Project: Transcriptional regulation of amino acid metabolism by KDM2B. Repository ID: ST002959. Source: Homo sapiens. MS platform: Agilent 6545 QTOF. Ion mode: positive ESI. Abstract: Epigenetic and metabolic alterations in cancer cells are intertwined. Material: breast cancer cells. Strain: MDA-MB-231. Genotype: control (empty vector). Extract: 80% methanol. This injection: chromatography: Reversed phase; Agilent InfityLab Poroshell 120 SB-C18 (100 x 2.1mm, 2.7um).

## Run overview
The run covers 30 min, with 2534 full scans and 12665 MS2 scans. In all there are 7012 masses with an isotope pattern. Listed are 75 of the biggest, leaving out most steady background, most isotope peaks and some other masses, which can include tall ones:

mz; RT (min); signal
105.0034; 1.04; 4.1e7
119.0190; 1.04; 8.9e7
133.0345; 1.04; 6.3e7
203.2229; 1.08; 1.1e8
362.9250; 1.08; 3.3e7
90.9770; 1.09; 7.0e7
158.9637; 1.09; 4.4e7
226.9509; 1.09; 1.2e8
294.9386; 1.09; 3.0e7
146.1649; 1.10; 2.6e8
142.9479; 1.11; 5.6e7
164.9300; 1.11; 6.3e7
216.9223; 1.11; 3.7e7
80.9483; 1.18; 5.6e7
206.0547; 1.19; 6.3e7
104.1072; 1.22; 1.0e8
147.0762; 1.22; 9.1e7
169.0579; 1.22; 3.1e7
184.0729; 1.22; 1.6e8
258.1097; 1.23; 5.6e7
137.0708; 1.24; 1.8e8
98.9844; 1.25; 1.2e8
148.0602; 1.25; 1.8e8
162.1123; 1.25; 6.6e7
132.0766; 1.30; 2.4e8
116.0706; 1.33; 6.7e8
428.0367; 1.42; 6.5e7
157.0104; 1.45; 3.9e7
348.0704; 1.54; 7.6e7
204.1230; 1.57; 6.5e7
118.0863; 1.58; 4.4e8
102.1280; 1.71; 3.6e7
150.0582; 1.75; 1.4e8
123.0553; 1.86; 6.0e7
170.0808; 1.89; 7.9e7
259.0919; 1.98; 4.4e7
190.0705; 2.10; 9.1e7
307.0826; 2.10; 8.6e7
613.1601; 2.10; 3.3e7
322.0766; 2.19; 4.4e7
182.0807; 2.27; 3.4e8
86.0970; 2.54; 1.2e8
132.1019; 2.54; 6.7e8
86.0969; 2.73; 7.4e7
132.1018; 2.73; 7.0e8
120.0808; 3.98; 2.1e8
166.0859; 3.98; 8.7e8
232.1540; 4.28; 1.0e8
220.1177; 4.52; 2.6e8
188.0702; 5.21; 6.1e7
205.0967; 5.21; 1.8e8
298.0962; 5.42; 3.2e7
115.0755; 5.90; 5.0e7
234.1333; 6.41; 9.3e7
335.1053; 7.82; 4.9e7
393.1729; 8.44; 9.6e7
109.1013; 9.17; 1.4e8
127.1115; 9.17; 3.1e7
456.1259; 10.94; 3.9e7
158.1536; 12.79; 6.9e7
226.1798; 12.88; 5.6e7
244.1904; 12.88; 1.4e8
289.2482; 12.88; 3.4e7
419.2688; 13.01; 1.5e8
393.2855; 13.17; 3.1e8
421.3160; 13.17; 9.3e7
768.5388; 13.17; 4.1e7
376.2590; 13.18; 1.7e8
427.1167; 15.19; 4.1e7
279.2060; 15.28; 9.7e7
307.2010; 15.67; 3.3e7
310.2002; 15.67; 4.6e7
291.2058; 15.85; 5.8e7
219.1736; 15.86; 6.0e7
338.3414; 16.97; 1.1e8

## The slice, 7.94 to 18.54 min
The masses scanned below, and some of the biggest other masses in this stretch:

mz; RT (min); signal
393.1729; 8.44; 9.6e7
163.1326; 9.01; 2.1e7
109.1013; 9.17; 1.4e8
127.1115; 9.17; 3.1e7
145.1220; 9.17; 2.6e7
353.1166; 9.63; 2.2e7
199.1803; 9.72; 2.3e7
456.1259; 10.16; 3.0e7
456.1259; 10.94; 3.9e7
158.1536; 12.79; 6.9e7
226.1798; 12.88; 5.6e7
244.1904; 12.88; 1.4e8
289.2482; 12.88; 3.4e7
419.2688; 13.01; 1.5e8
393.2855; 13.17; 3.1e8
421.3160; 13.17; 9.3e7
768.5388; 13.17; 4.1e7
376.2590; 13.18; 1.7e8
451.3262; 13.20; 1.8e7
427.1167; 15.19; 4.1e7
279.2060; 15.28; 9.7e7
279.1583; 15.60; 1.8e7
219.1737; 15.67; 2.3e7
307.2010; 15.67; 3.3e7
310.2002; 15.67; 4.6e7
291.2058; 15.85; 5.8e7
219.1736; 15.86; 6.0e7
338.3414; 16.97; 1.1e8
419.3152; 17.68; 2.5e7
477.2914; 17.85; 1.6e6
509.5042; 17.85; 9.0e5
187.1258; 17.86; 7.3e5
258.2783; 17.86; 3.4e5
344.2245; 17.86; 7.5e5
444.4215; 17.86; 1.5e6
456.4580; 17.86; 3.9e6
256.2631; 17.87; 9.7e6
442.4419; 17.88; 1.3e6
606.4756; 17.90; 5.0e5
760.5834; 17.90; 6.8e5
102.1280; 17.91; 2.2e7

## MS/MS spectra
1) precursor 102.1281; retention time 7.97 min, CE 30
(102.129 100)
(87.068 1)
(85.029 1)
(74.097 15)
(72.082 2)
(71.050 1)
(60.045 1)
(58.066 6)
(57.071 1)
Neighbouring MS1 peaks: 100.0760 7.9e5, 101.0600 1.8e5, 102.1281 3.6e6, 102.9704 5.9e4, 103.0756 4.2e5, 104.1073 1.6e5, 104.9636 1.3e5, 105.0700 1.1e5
Mass differences fit C2H4 to 74.097. By mass alone: 74.097 C4H12N+.

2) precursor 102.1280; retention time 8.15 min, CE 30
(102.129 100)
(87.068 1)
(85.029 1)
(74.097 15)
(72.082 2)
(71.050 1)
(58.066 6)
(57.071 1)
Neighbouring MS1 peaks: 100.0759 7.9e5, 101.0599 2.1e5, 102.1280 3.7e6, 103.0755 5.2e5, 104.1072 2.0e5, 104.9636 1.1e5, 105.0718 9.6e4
Mass differences fit C2H4 to 74.097. By mass alone: 74.097 C4H12N+.

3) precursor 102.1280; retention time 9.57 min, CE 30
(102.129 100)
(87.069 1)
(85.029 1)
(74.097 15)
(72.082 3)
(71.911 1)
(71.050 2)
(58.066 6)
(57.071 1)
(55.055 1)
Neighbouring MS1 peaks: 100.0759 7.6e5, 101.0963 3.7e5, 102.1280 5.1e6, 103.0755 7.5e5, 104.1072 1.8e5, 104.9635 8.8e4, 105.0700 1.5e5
[M+H]+ of C6H15N, probably Triethylamine, CCN(CC)CC. Confidence 0.76. Likely class: Organonitrogen compounds.
Peak formulas, by exact mass:
  55.055 C4H7+
  57.071 C4H9+ loss of C2H7N
  58.066 C3H8N+ loss of C3H8
  72.082 C4H10N+ loss of C2H6
  74.097 C4H12N+ loss of C2H4
  102.129 C6H16N+ (precursor)
Possible structures for C6H15N [M+H]+ (probability):
  Triethylamine, CCN(CC)CC: 0.76
  not listed: 0.24

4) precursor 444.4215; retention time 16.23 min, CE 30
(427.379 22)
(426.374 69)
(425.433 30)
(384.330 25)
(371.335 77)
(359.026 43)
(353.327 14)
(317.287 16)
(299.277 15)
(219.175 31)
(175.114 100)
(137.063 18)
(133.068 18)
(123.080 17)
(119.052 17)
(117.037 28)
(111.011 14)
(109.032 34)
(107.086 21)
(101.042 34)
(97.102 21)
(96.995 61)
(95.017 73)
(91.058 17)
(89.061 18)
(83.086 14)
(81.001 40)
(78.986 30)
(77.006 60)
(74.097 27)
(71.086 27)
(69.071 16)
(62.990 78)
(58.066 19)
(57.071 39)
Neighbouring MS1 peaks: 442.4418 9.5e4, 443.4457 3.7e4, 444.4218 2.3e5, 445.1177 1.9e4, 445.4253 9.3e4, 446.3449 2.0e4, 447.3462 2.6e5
By mass alone: 107.086 C8H11+, 97.102 C7H13+, 89.061 C4H9O2+, 83.086 C6H11+, 74.097 C4H12N+. Often a marker: 89.061 (polyethylene glycol unit); isomers are possible.

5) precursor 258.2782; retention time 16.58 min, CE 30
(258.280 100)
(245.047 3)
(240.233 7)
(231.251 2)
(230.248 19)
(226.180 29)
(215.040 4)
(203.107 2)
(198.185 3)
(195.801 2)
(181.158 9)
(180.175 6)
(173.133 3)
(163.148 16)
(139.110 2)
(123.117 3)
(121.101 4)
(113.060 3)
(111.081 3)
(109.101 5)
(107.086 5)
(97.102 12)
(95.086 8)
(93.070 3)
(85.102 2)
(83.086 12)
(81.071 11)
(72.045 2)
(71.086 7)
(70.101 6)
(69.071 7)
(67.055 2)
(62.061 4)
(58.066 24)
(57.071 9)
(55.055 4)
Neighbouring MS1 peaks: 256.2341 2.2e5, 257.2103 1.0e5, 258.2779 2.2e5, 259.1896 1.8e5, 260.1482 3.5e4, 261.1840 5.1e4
Composition C16H36NO+; not identified further.

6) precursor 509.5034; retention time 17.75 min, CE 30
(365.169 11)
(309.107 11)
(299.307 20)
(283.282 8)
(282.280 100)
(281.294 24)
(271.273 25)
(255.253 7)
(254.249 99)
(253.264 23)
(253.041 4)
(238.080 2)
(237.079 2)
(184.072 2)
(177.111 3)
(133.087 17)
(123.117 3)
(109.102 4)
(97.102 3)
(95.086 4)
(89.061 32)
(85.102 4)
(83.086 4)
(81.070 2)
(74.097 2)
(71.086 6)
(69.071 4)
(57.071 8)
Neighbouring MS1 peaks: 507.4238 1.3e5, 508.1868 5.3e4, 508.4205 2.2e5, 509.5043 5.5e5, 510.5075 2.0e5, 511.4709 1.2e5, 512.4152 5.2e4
Likely N-[2-(tetradecanoylamino)ethyl]hexadecanamide, CCCCCCCCCCCCCCCC(=O)NCCNC(=O)CCCCCCCCCCCCC or a close isomer (C32H64N2O2, [M+H]+). Confidence 0.77.
Peak formulas, by exact mass:
  57.071 C4H9+
  71.086 C5H11+
  254.249 C16H32NO+
  282.280 C18H36NO+
  299.307 C18H39N2O+

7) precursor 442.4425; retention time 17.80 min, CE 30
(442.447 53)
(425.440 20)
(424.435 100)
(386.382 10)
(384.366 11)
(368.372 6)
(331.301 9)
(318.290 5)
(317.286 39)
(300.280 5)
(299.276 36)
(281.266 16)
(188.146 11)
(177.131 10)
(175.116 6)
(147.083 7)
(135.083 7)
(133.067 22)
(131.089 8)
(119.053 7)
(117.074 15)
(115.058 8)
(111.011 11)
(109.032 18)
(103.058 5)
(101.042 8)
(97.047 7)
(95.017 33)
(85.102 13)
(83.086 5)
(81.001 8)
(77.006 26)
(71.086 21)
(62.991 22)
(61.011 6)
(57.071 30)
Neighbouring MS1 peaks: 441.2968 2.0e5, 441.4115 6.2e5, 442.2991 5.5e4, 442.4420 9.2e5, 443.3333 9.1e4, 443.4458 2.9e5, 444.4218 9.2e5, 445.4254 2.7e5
Mass differences fit H2O to 424.435. By mass alone: 85.102 C6H13+, 83.086 C6H11+, 71.086 C5H11+.

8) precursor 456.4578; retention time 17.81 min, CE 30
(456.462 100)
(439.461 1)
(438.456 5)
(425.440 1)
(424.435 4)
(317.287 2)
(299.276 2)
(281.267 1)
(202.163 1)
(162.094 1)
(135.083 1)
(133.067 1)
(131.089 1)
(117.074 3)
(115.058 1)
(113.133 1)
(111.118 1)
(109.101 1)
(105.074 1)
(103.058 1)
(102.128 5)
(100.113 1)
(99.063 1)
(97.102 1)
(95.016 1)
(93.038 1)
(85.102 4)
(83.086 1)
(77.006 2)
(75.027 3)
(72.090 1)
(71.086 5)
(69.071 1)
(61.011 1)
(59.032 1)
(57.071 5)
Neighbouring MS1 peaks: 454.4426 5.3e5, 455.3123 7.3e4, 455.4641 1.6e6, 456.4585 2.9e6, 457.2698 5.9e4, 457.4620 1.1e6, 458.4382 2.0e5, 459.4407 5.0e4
By mass alone: 113.133 C8H17+, 109.101 C8H13+, 102.128 C6H16N+, 97.102 C7H13+, 85.102 C6H13+, 83.086 C6H11+.

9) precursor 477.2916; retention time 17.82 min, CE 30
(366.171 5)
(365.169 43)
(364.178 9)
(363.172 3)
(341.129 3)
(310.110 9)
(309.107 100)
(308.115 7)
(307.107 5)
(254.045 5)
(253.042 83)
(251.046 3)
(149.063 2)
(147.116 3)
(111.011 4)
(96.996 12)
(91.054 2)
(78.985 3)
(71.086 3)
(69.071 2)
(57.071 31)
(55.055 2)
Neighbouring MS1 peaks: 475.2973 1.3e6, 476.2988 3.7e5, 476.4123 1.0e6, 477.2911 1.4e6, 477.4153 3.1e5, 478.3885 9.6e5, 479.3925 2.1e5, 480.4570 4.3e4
Ion formula probably C28H43FO3P+.

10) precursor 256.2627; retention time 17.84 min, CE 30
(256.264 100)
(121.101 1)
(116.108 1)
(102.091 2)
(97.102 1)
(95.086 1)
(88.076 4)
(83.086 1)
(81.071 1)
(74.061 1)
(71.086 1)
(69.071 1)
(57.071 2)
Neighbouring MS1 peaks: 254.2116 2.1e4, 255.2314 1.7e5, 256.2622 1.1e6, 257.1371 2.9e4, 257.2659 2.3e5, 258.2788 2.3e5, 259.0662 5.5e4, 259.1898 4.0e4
Likely Palmitamide, CCCCCCCCCCCCCCCC(N)=O or a close isomer (C16H33NO, [M+H]+). Confidence 0.87. Likely class: Fatty Acyls.
Peak formulas, by exact mass:
  57.071 C4H9+ loss of C12H25NO
  69.071 C5H9+ loss of C11H25NO
  71.086 C5H11+ loss of C11H23NO
  74.061 C3H8NO+ loss of C13H26
  81.071 C6H9+
  83.086 C6H11+ loss of C10H23NO
  88.076 C4H10NO+ loss of C12H24
  95.086 C7H11+
  97.102 C7H13+ loss of C9H21NO
  102.091 C5H12NO+ loss of C11H22
  116.108 C6H14NO+ loss of C10H20
  121.101 C9H13+
  256.264 C16H34NO+ (precursor)

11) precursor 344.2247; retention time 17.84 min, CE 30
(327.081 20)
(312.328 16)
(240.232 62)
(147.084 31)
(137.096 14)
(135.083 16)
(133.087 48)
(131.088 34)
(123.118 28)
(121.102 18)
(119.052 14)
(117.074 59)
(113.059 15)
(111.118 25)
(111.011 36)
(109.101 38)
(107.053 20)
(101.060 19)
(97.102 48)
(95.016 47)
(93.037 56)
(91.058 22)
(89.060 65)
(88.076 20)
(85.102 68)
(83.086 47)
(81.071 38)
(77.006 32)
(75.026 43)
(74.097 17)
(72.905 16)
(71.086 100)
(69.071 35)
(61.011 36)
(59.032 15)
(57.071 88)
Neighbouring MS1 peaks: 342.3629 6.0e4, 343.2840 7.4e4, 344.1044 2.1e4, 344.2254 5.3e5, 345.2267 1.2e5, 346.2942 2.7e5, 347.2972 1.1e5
Ion formula probably C18H34NO3S+. This scan alone may not settle the call. Confidence 0.88.
Peak formulas, by exact mass:
  57.071 C4H9+
  61.011 C2H5S+
  69.071 C5H9+
  71.086 C5H11+
  74.097 C4H12N+
  75.026 C3H7S+
  77.006 C2H5OS+
  81.071 C6H9+
  83.086 C6H11+
  85.102 C6H13+
  88.076 C4H10NO+
  91.058 C4H11S+
  93.037 C3H9OS+
  95.016 C2H7O2S+
  97.102 C7H13+
  101.060 C5H9O2+
  107.053 C4H11OS+
  109.101 C8H13+
  111.011 C2H7O3S+
  111.118 C8H15+
  113.059 C6H9O2+
  117.074 C6H13S+
  119.052 C5H11OS+
  121.102 C9H13+
  123.118 C9H15+
  135.083 C6H15OS+
  137.096 C9H13O+
  147.084 C7H15OS+ loss of C11H19NO2
  240.232 C15H30NO+ loss of C3H4O2S

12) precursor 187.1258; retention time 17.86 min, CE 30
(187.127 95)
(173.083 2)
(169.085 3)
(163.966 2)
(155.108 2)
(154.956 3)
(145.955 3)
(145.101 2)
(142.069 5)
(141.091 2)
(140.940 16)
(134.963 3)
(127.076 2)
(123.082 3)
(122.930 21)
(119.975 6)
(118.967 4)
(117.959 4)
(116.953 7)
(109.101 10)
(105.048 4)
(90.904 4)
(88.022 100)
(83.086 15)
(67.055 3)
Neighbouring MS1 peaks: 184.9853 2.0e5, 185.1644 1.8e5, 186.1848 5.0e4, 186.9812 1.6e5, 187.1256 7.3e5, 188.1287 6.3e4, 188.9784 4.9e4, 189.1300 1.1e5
[M+H]+ of C9H18N2S; best candidate, uncertain: 3-cyclohexyl-1,1-dimethylthiourea, CN(C)C(=S)NC1CCCCC1. Confidence 0.62.
Peak formulas, by exact mass:
  83.086 C6H11+ loss of C3H8N2S
  88.022 C3H6NS+ loss of C6H13N
  109.101 C8H13+ loss of CH6N2S
  142.069 C7H12NS+ loss of C2H7N
  187.127 C9H19N2S+ (precursor)
Possible structures for C9H18N2S [M+H]+ (probability):
  3-cyclohexyl-1,1-dimethylthiourea, CN(C)C(=S)NC1CCCCC1: 0.62
  not listed: 0.38

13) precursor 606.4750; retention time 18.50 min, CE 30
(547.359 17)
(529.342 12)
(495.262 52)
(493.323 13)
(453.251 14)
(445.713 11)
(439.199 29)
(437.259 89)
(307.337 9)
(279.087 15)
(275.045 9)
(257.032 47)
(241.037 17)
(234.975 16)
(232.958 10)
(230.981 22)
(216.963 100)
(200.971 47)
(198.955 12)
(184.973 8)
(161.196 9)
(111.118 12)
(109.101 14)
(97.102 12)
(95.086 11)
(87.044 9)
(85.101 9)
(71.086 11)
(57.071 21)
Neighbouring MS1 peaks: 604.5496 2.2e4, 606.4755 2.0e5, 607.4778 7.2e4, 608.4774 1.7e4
By mass alone: 111.118 C8H15+, 109.101 C8H13+, 97.102 C7H13+, 95.086 C7H11+, 87.044 C4H7O2+, 85.101 C6H13+.

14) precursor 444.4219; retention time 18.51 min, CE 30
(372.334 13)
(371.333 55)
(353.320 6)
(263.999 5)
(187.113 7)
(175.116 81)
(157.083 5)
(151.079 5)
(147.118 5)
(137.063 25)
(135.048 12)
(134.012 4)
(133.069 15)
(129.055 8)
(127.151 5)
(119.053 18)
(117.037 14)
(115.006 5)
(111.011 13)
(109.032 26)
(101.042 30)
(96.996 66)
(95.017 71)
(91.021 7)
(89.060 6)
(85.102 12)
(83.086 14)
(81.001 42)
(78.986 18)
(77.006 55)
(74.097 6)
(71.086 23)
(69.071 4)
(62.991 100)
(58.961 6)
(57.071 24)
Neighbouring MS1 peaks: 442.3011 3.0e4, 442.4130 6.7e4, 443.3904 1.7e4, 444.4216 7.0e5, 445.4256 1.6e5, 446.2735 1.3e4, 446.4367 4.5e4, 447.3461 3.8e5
By mass alone: 147.118 C11H15+, 129.055 C6H9O3+, 89.060 C4H9O2+, 85.102 C6H13+, 83.086 C6H11+, 74.097 C4H12N+, 71.086 C5H11+.

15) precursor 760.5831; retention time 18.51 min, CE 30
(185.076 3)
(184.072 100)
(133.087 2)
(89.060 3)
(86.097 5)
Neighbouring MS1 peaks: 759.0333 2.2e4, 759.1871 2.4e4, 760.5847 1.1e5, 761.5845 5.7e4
Ion formula probably C42H83NO8P+. The call may need more than this one scan.

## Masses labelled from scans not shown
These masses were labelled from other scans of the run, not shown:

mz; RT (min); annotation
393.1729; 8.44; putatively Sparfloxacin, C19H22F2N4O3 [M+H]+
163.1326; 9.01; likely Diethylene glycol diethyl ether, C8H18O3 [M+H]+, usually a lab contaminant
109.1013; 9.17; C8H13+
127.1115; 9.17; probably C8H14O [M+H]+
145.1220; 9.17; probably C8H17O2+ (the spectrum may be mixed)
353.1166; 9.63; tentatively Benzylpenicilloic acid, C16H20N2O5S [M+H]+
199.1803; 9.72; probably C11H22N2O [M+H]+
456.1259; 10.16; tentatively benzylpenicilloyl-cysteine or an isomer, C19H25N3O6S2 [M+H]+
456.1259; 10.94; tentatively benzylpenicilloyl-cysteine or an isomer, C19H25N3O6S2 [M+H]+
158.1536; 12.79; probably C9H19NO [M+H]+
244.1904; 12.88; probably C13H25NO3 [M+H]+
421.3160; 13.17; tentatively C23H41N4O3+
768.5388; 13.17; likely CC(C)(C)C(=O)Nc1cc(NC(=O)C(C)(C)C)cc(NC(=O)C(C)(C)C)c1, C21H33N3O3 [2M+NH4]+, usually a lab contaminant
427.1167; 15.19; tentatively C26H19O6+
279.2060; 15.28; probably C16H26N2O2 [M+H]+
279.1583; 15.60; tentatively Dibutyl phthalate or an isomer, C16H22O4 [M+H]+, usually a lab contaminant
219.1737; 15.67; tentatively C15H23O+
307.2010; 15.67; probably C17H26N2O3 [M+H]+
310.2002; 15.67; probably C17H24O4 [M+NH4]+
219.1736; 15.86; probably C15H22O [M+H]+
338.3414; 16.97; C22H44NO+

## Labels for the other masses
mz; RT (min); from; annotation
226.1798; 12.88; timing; probably [M+H-H2O]+ of the molecule that gives 244.1904 (C13H25NO3)
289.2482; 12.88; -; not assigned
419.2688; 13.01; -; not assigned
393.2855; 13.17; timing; probably [M+NH4]+ of the molecule that gives 768.5388 (C21H33N3O3), usually a lab contaminant
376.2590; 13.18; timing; probably [M+H]+ of the molecule that gives 768.5388 (C21H33N3O3), usually a lab contaminant
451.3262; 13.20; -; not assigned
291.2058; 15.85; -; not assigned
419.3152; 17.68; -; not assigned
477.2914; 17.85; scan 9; tentatively C28H43FO3P+
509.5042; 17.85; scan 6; likely N-[2-(tetradecanoylamino)ethyl]hexadecanamide or an isomer, C32H64N2O2 [M+H]+, usually a lab contaminant
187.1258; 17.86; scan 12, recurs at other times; tentatively 3-cyclohexyl-1,1-dimethylthiourea, C9H18N2S [M+H]+ (perhaps background, or a peak's tail)
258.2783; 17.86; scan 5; probably C16H36NO+
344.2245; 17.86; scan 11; tentatively C18H34NO3S+
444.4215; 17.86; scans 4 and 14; not assigned
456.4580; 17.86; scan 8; not assigned
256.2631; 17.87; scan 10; likely Palmitamide or an isomer, C16H33NO [M+H]+, usually a lab contaminant
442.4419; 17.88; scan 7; not assigned
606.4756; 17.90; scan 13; not assigned
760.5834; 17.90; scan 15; tentatively C42H83NO8P+
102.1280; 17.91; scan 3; likely Triethylamine, C6H15N [M+H]+, usually a lab contaminant

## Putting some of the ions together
- At 12.88 min, 2 masses probably come from one molecule, C13H25NO3: 244.1904 [M+H]+ and 226.1798 [M+H-H2O]+.
- At 13.17 min, 3 masses probably come from one molecule, likely CC(C)(C)C(=O)Nc1cc(NC(=O)C(C)(C)C)cc(NC(=O)C(C)(C)C)c1 (C21H33N3O3), usually a lab contaminant: 768.5388 [2M+NH4]+, 376.2590 [M+H]+ and 393.2855 [M+NH4]+.